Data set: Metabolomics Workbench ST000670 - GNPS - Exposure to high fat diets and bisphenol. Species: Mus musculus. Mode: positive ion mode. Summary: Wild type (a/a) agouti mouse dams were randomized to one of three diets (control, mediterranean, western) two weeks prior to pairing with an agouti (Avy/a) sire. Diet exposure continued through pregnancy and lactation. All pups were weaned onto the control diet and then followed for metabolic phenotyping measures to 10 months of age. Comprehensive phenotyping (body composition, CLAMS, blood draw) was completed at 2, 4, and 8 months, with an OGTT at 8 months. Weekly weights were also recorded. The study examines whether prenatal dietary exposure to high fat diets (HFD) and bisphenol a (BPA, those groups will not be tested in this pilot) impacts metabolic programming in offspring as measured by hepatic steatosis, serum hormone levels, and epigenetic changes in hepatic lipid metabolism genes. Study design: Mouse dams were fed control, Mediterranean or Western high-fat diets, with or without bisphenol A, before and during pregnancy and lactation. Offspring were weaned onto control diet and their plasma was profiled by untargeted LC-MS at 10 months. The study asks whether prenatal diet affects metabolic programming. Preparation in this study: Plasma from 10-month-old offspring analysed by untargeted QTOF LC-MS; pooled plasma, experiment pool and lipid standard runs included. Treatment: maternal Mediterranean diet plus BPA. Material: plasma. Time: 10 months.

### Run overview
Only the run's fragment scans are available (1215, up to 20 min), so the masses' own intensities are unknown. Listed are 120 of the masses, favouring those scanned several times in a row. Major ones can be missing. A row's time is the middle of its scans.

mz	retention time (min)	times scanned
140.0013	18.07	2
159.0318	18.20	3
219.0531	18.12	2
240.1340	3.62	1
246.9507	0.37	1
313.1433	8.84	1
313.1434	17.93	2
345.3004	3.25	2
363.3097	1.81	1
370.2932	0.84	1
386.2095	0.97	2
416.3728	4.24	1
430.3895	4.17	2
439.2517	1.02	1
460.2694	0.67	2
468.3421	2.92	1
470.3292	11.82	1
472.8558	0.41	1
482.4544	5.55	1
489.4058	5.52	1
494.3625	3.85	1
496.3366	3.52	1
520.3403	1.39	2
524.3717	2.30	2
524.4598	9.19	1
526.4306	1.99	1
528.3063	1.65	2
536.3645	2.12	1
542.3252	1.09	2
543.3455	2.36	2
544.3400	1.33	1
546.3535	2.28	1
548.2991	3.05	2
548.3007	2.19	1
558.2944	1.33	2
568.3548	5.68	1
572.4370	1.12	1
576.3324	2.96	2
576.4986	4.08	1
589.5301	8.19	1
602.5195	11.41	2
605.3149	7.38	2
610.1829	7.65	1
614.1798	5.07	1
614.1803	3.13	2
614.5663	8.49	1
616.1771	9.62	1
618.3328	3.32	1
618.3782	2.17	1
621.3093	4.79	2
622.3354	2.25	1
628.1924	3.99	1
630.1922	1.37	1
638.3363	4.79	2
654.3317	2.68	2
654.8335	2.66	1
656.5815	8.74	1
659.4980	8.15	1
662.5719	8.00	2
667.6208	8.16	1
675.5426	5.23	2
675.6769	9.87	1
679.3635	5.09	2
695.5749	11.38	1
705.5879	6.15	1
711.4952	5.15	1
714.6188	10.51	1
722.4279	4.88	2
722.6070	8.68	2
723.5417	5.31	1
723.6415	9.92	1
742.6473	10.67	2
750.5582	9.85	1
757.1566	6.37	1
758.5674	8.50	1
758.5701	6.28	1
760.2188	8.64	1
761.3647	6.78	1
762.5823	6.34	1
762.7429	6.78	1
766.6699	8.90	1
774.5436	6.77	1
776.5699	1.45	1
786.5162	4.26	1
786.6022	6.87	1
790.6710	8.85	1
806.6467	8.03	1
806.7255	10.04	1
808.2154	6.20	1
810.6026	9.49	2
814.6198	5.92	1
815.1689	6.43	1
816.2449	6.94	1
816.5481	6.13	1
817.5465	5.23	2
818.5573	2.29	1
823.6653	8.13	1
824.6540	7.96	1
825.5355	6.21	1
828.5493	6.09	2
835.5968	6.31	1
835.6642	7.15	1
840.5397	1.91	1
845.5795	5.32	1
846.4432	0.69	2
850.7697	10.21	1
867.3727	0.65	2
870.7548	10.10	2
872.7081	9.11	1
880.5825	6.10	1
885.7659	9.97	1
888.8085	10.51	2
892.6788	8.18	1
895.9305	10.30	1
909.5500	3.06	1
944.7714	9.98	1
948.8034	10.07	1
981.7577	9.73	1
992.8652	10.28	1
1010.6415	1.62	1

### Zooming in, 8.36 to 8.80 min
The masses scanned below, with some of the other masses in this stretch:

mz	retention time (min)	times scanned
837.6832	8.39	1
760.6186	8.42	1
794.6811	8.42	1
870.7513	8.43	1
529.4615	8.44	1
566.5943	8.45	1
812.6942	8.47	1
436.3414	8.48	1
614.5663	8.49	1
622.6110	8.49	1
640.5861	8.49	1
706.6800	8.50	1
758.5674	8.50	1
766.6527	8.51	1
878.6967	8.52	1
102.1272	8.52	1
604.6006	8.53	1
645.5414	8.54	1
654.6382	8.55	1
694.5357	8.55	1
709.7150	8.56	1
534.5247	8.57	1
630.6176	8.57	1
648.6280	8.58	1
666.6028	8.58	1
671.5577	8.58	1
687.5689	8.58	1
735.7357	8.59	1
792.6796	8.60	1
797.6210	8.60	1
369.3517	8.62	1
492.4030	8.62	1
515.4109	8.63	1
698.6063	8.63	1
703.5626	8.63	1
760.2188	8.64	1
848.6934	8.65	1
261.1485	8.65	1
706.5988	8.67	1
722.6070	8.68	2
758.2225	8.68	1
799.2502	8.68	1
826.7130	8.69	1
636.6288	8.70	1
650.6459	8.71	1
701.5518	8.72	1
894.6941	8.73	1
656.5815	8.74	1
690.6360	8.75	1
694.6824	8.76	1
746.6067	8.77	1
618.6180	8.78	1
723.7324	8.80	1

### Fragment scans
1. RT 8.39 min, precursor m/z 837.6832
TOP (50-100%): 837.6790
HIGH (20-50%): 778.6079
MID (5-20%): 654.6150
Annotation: Likely the lipid SM 42:1;O2 (C47H95N2O6P, [M+Na]+).
Fragment ions: m/z 837.6790 C47H95N2NaO6P+ precursor; m/z 778.6079 C44H86NNaO6P+ (loss of C3H9N)

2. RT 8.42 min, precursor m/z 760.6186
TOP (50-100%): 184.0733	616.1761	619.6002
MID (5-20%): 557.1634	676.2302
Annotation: Ion formula probably C43H87NO7P+. This scan alone may not settle the call.
Fragment ions: m/z 619.6002 C41H79O3+; m/z 184.0733 C5H15NO4P+

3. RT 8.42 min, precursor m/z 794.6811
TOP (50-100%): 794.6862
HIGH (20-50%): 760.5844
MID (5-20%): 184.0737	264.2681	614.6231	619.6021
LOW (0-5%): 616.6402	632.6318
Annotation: Ion formula probably C48H92NO7+. This scan alone may not settle the call.

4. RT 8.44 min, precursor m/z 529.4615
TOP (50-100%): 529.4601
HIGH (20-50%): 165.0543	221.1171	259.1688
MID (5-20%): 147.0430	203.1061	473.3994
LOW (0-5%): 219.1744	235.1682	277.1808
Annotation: [M+H]+ of C35H60O3; a weak lead is CCCCCCCCCCCCCCCCCCOC(=O)C=Cc1cc(C(C)(C)C)c(O)c(C(C)(C)C)c1 or something close to it.
Fragment ions: m/z 529.4601 C35H61O3+ precursor; m/z 473.3994 C31H53O3+ (loss of C4H8); m/z 277.1808 C17H25O3+; m/z 259.1688 C17H23O2+; m/z 235.1682 C15H23O2+; m/z 221.1171 C13H17O3+; m/z 219.1744 C15H23O+; m/z 203.1061 C13H15O2+; m/z 165.0543 C9H9O3+; m/z 147.0430 C9H7O2+

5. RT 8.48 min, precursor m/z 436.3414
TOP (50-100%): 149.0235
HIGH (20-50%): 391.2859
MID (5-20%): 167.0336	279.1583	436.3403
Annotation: Likely formula C26H42O4 ([M+NH4]+, ion C26H46NO4+). Likely class: Benzene and substituted derivatives. This scan alone may not settle the call.
Fragment ions: m/z 436.3403 C26H46NO4+ precursor; m/z 391.2859 C24H39O4+ (loss of C2H7N); m/z 279.1583 C16H23O4+; m/z 167.0336 C8H7O4+; m/z 149.0235 C8H5O3+

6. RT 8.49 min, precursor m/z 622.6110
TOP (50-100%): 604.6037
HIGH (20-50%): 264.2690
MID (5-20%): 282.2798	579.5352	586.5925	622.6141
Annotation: Level 3: Cer 18:1;O2/22:0 | C40H79NO3 | [M+H]+. Double-bond positions are not determined.
Fragment ions: m/z 622.6141 C40H80NO3+ precursor; m/z 604.6037 C40H78NO2+ (loss of H2O); m/z 586.5925 C40H76NO+ (loss of 2 H2O); m/z 282.2798 C18H36NO+; m/z 264.2690 C18H34N+

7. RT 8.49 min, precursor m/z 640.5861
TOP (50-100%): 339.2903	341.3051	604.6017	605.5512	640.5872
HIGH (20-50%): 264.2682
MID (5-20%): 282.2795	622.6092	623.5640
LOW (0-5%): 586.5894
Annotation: Ion formula C39H78NO5+; adduct and structure open. Likely class: Glycerolipids.
Fragment ions: m/z 640.5872 C39H78NO5+ precursor; m/z 623.5640 C39H75O5+ (loss of NH3); m/z 605.5512 C39H73O4+ (loss of H2O + NH3); m/z 341.3051 C21H41O3+; m/z 339.2903 C21H39O3+; m/z 282.2795 C18H36NO+; m/z 264.2682 C18H34N+

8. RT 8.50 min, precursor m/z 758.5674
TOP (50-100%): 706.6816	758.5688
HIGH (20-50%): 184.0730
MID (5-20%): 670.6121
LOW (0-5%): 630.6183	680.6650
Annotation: Ion formula C42H81NO8P+; adduct and structure open.

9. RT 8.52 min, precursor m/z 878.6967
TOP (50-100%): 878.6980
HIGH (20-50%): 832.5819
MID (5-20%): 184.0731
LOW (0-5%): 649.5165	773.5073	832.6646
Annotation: Ion formula probably C52H97NO7P+. This scan alone may not settle the call.

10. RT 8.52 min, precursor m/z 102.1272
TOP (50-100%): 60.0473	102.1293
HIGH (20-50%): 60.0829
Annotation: Ion formula probably C6H16N+.

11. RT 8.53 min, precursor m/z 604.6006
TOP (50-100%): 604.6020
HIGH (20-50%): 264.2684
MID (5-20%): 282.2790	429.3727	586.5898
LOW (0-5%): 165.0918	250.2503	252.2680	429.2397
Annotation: Comes out with scan 6, and the two masses fit one molecule, C40H79NO3, as [M+H]+ there and [M+H-H2O]+ here. So this ion is probably C40H78NO2+.
Fragment ions: m/z 604.6020 C40H78NO2+ precursor; m/z 586.5898 C40H76NO+ (loss of H2O); m/z 282.2790 C18H36NO+; m/z 264.2684 C18H34N+; m/z 252.2680 C17H34N+; m/z 165.0918 C10H13O2+

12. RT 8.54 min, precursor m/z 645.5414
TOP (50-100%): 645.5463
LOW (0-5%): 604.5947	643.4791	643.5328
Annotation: Ion formula C39H74NaO5+; adduct and structure open. This ion alone may not settle the call.

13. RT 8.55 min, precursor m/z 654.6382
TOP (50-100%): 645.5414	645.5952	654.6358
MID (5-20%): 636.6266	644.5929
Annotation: Likely inorganic or metal-containing ion.

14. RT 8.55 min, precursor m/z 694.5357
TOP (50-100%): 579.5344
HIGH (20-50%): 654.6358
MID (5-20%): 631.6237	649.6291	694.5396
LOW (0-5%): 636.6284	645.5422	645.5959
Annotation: Likely inorganic or metal-containing ion.

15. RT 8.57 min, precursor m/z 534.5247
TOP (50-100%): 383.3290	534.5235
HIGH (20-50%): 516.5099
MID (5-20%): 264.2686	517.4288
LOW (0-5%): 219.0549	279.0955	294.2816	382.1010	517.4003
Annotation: Ion formula probably C35H68NO2+.

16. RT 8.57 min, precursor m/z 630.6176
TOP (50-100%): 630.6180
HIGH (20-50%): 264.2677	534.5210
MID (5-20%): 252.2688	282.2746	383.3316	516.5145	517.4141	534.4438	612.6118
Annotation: Ion formula probably C42H80NO2+.

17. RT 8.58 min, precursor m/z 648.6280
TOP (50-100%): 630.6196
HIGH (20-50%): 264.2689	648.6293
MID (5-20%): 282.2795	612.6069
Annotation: Cer 18:1;O2/24:1, C42H81NO3, [M+H]+; ceramide by its class-specific fragments. Double-bond positions are not determined.
Fragment ions: m/z 648.6293 C42H82NO3+ precursor; m/z 630.6196 C42H80NO2+ (loss of H2O); m/z 612.6069 C42H78NO+ (loss of 2 H2O); m/z 282.2795 C18H36NO+; m/z 264.2689 C18H34N+

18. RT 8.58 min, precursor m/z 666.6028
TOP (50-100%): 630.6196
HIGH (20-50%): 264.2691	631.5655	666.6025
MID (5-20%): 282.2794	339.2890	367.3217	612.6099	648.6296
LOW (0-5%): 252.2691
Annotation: Ion formula C41H80NO5+; adduct and structure open. Likely class: Glycerolipids.
Fragment ions: m/z 666.6025 C41H80NO5+ precursor; m/z 631.5655 C41H75O4+ (loss of H2O + NH3); m/z 367.3217 C23H43O3+; m/z 339.2890 C21H39O3+; m/z 282.2794 C18H36NO+; m/z 264.2691 C18H34N+; m/z 252.2691 C17H34N+

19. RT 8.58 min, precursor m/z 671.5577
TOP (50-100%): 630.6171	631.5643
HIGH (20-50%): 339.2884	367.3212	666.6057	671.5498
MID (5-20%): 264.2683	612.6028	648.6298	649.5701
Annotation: Ion formula C41H76NaO5+; adduct and structure open. This ion alone may not settle the call.

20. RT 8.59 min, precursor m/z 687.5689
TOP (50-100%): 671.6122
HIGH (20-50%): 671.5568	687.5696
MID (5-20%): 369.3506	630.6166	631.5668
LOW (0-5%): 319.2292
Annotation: Ion formula probably C47H75O3+. This scan alone may not settle the call. Much of the strong signal is not assigned to this ion.

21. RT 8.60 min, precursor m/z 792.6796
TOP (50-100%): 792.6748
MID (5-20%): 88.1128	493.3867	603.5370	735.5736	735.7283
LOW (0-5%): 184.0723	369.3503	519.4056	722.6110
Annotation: Low-mass fragments fit 88.1128 C5H14N+.

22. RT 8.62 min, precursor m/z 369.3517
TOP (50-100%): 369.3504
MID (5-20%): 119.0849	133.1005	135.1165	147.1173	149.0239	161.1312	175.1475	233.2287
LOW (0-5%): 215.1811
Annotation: Ion formula C27H45+; adduct and structure open. May be an in-source fragment.

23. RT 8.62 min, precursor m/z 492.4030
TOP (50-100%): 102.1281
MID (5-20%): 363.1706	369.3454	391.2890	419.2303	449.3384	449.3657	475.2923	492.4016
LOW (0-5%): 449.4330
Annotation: Ion formula probably C30H54NO4+. This scan alone may not settle the call.
Fragment ions: m/z 492.4016 C30H54NO4+ precursor; m/z 449.3657 C28H49O4+ (loss of C2H5N); m/z 102.1281 C6H16N+

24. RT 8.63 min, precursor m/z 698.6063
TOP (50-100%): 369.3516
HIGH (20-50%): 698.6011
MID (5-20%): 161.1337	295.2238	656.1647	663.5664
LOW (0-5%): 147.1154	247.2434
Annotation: Likely formula C45H76O4 ([M+NH4]+, ion C45H80NO4+). Likely class: Steroids and steroid derivatives.
Fragment ions: m/z 698.6011 C45H80NO4+ precursor; m/z 369.3516 C27H45+; m/z 247.2434 C18H31+; m/z 161.1337 C12H17+

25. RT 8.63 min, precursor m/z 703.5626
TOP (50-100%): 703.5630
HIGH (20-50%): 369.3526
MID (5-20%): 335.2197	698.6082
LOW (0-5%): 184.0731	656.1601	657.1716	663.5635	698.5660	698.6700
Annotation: Elutes with scan 24, and the two masses fit one molecule, C45H76O4, as [M+NH4]+ there and [M+Na]+ here. Likely the lipid CE 18:2;O2 (C45H76O4, [M+Na]+). This ion alone may not settle the call.
Fragment ions: m/z 703.5630 C45H76NaO4+ precursor; m/z 369.3526 C27H45+

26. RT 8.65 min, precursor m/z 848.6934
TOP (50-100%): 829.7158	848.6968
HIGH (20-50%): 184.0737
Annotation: Ion formula C49H95NNaO8+; adduct and structure open. This ion alone may not settle the call.

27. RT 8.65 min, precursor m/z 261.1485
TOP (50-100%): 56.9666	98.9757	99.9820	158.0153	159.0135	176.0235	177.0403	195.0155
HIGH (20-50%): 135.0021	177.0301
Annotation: Ion formula probably C16H21O3+. This ion alone may not settle the call. Much of the strong signal is not assigned to this ion.

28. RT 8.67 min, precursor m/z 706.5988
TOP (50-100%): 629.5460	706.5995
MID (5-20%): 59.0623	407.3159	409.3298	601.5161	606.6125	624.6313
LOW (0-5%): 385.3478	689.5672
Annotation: Ion formula probably C43H80NO6+.

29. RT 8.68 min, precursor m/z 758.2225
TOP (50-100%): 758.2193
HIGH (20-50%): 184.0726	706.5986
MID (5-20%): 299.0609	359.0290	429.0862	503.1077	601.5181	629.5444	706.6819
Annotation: Likely siloxane background ion.

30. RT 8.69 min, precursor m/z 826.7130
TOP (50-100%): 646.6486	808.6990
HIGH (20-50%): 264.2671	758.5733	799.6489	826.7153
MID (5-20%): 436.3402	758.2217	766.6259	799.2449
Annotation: [M+H]+ of HexCer 43:1;O2, C49H95NO8.
Fragment ions: m/z 826.7153 C49H96NO8+ precursor; m/z 808.6990 C49H94NO7+ (loss of H2O); m/z 646.6486 C43H84NO2+; m/z 264.2671 C18H34N+

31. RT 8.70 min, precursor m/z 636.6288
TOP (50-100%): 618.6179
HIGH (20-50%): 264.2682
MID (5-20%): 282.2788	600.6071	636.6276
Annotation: Fragments are those of a ceramide. Mass fits Cer 18:1;O2/23:0, C41H81NO3, as [M+H]+.
Fragment ions: m/z 636.6276 C41H82NO3+ precursor; m/z 618.6179 C41H80NO2+ (loss of H2O); m/z 600.6071 C41H78NO+ (loss of 2 H2O); m/z 282.2788 C18H36NO+; m/z 264.2682 C18H34N+

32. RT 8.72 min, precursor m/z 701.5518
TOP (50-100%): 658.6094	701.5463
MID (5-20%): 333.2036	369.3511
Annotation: Ion formula probably C45H74NaO4+. This ion alone may not settle the call. Much of the strong signal is not assigned to this ion.

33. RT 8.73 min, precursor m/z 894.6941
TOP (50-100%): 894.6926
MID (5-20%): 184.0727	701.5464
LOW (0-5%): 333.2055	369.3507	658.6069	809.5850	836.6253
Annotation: Lipid: PC 44:4 (C52H96NO8P, [M+H]+).
Fragment ions: m/z 894.6926 C52H97NO8P+ precursor; m/z 701.5464 C40H78O7P+; m/z 369.3507 C27H45+; m/z 333.2055 C20H29O4+; m/z 184.0727 C5H15NO4P+

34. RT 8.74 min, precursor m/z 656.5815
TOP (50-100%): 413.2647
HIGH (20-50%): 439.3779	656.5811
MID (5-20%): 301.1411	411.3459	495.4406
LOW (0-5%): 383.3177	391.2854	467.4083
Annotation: Level 3: TG 36:0 | C39H74O6 | [M+NH4]+.
Fragment ions: m/z 656.5811 C39H78NO6+ precursor; m/z 495.4406 C31H59O4+; m/z 467.4083 C29H55O4+; m/z 439.3779 C27H51O4+; m/z 411.3459 C25H47O4+; m/z 383.3177 C23H43O4+

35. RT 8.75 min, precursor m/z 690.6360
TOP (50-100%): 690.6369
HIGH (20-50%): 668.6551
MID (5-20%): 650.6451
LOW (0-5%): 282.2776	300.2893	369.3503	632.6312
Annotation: Likely inorganic or metal-containing ion.

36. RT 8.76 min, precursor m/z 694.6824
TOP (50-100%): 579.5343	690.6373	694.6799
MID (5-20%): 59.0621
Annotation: Likely inorganic or metal-containing ion.

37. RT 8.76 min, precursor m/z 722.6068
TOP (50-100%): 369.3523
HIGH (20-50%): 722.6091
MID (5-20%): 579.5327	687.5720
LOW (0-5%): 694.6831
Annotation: [M+NH4]+ of CE 20:4;O2, C47H76O4.
Fragment ions: m/z 722.6091 C47H80NO4+ precursor; m/z 687.5720 C47H75O3+ (loss of H2O + NH3); m/z 579.5327 C37H71O4+; m/z 369.3523 C27H45+

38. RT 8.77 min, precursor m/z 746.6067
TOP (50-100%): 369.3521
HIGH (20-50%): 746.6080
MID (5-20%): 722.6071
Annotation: Likely the lipid CE 22:6;O2 (C49H76O4, [M+NH4]+).
Fragment ions: m/z 746.6080 C49H80NO4+ precursor; m/z 369.3521 C27H45+

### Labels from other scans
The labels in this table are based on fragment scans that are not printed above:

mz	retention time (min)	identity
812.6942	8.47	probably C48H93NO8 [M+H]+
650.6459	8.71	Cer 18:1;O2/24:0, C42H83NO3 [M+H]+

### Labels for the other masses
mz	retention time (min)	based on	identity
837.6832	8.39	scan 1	likely SM 42:1;O2, C47H95N2O6P [M+Na]+
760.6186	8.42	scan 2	tentatively C43H87NO7P+
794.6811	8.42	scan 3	tentatively C48H92NO7+
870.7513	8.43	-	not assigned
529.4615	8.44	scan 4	tentatively CCCCCCCCCCCCCCCCCCOC(=O)C=Cc1cc(C(C)(C)C)c(O)c(C(C)(C)C)c1 or an isomer, C35H60O3 [M+H]+, usually a lab contaminant
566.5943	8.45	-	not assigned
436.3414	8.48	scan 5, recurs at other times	probably C26H42O4 [M+NH4]+ (perhaps background, or a peak's tail)
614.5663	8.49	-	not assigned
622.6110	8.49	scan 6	Cer 18:1;O2/22:0, C40H79NO3 [M+H]+
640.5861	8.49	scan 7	C39H78NO5+
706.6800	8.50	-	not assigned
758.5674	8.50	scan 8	probably C42H81NO8P+
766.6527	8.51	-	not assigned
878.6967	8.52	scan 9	tentatively C52H97NO7P+
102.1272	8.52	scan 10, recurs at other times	tentatively C6H16N+ (perhaps background, or a peak's tail)
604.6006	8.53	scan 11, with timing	probably [M+H-H2O]+ of the molecule that gives 622.6110 (Cer 18:1;O2/22:0)
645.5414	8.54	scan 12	probably C39H74NaO5+
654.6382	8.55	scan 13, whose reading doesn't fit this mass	not assigned
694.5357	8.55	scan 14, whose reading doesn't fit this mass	not assigned
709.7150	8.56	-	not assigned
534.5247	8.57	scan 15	tentatively C35H68NO2+
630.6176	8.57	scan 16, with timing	probably [M+H-H2O]+ of the molecule that gives 648.6280 (Cer 18:1;O2/24:1)
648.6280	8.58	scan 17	Cer 18:1;O2/24:1, C42H81NO3 [M+H]+
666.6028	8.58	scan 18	C41H80NO5+
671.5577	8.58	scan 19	probably C41H76NaO5+
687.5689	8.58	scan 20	tentatively C47H75O3+ (the spectrum may be mixed)
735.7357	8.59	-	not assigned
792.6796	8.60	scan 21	not assigned
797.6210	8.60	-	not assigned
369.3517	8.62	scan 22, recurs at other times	probably C27H45+ (perhaps background, or a peak's tail)
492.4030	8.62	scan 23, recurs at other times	tentatively C30H54NO4+ (perhaps background, or a peak's tail)
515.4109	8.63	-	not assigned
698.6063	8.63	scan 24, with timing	probably [M+NH4]+ of the molecule that gives 703.5626 (likely CE 18:2;O2)
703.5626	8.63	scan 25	likely CE 18:2;O2, C45H76O4 [M+Na]+
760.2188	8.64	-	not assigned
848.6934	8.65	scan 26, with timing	probably [M+Na]+ of the molecule that gives 826.7130 (HexCer 43:1;O2)
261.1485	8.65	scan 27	tentatively C16H21O3+ (the spectrum may be mixed)
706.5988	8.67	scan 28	tentatively C43H80NO6+
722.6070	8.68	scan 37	CE 20:4;O2, C47H76O4 [M+NH4]+
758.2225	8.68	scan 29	probably a siloxane background ion
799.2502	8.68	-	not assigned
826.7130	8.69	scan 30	HexCer 43:1;O2, C49H95NO8 [M+H]+
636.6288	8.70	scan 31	Cer 18:1;O2/23:0, C41H81NO3 [M+H]+
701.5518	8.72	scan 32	tentatively C45H74NaO4+ (the spectrum may be mixed)
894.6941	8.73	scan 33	PC 44:4, C52H96NO8P [M+H]+
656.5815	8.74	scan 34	TG 36:0, C39H74O6 [M+NH4]+
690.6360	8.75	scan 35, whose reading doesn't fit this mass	not assigned
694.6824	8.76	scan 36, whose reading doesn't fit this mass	not assigned
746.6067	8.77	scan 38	likely CE 22:6;O2, C49H76O4 [M+NH4]+
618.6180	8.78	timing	probably [M+H-H2O]+ of the molecule that gives 636.6288 (Cer 18:1;O2/23:0)
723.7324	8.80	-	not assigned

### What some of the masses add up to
- At 8.49 min, 2 masses probably come from one molecule, Cer 18:1;O2/22:0 (C40H79NO3): 622.6110 [M+H]+ and 604.6006 [M+H-H2O]+.
- At 8.58 min, 2 masses probably come from one molecule, Cer 18:1;O2/24:1 (C42H81NO3): 648.6280 [M+H]+ and 630.6176 [M+H-H2O]+.
- At 8.63 min, 2 masses probably come from one molecule, likely CE 18:2;O2 (C45H76O4): 703.5626 [M+Na]+ and 698.6063 [M+NH4]+.
- At 8.69 min, 2 masses probably come from one molecule, HexCer 43:1;O2 (C49H95NO8): 826.7130 [M+H]+ and 848.6934 [M+Na]+.
- At 8.70 min, 2 masses probably come from one molecule, Cer 18:1;O2/23:0 (C41H81NO3): 636.6288 [M+H]+ and 618.6180 [M+H-H2O]+.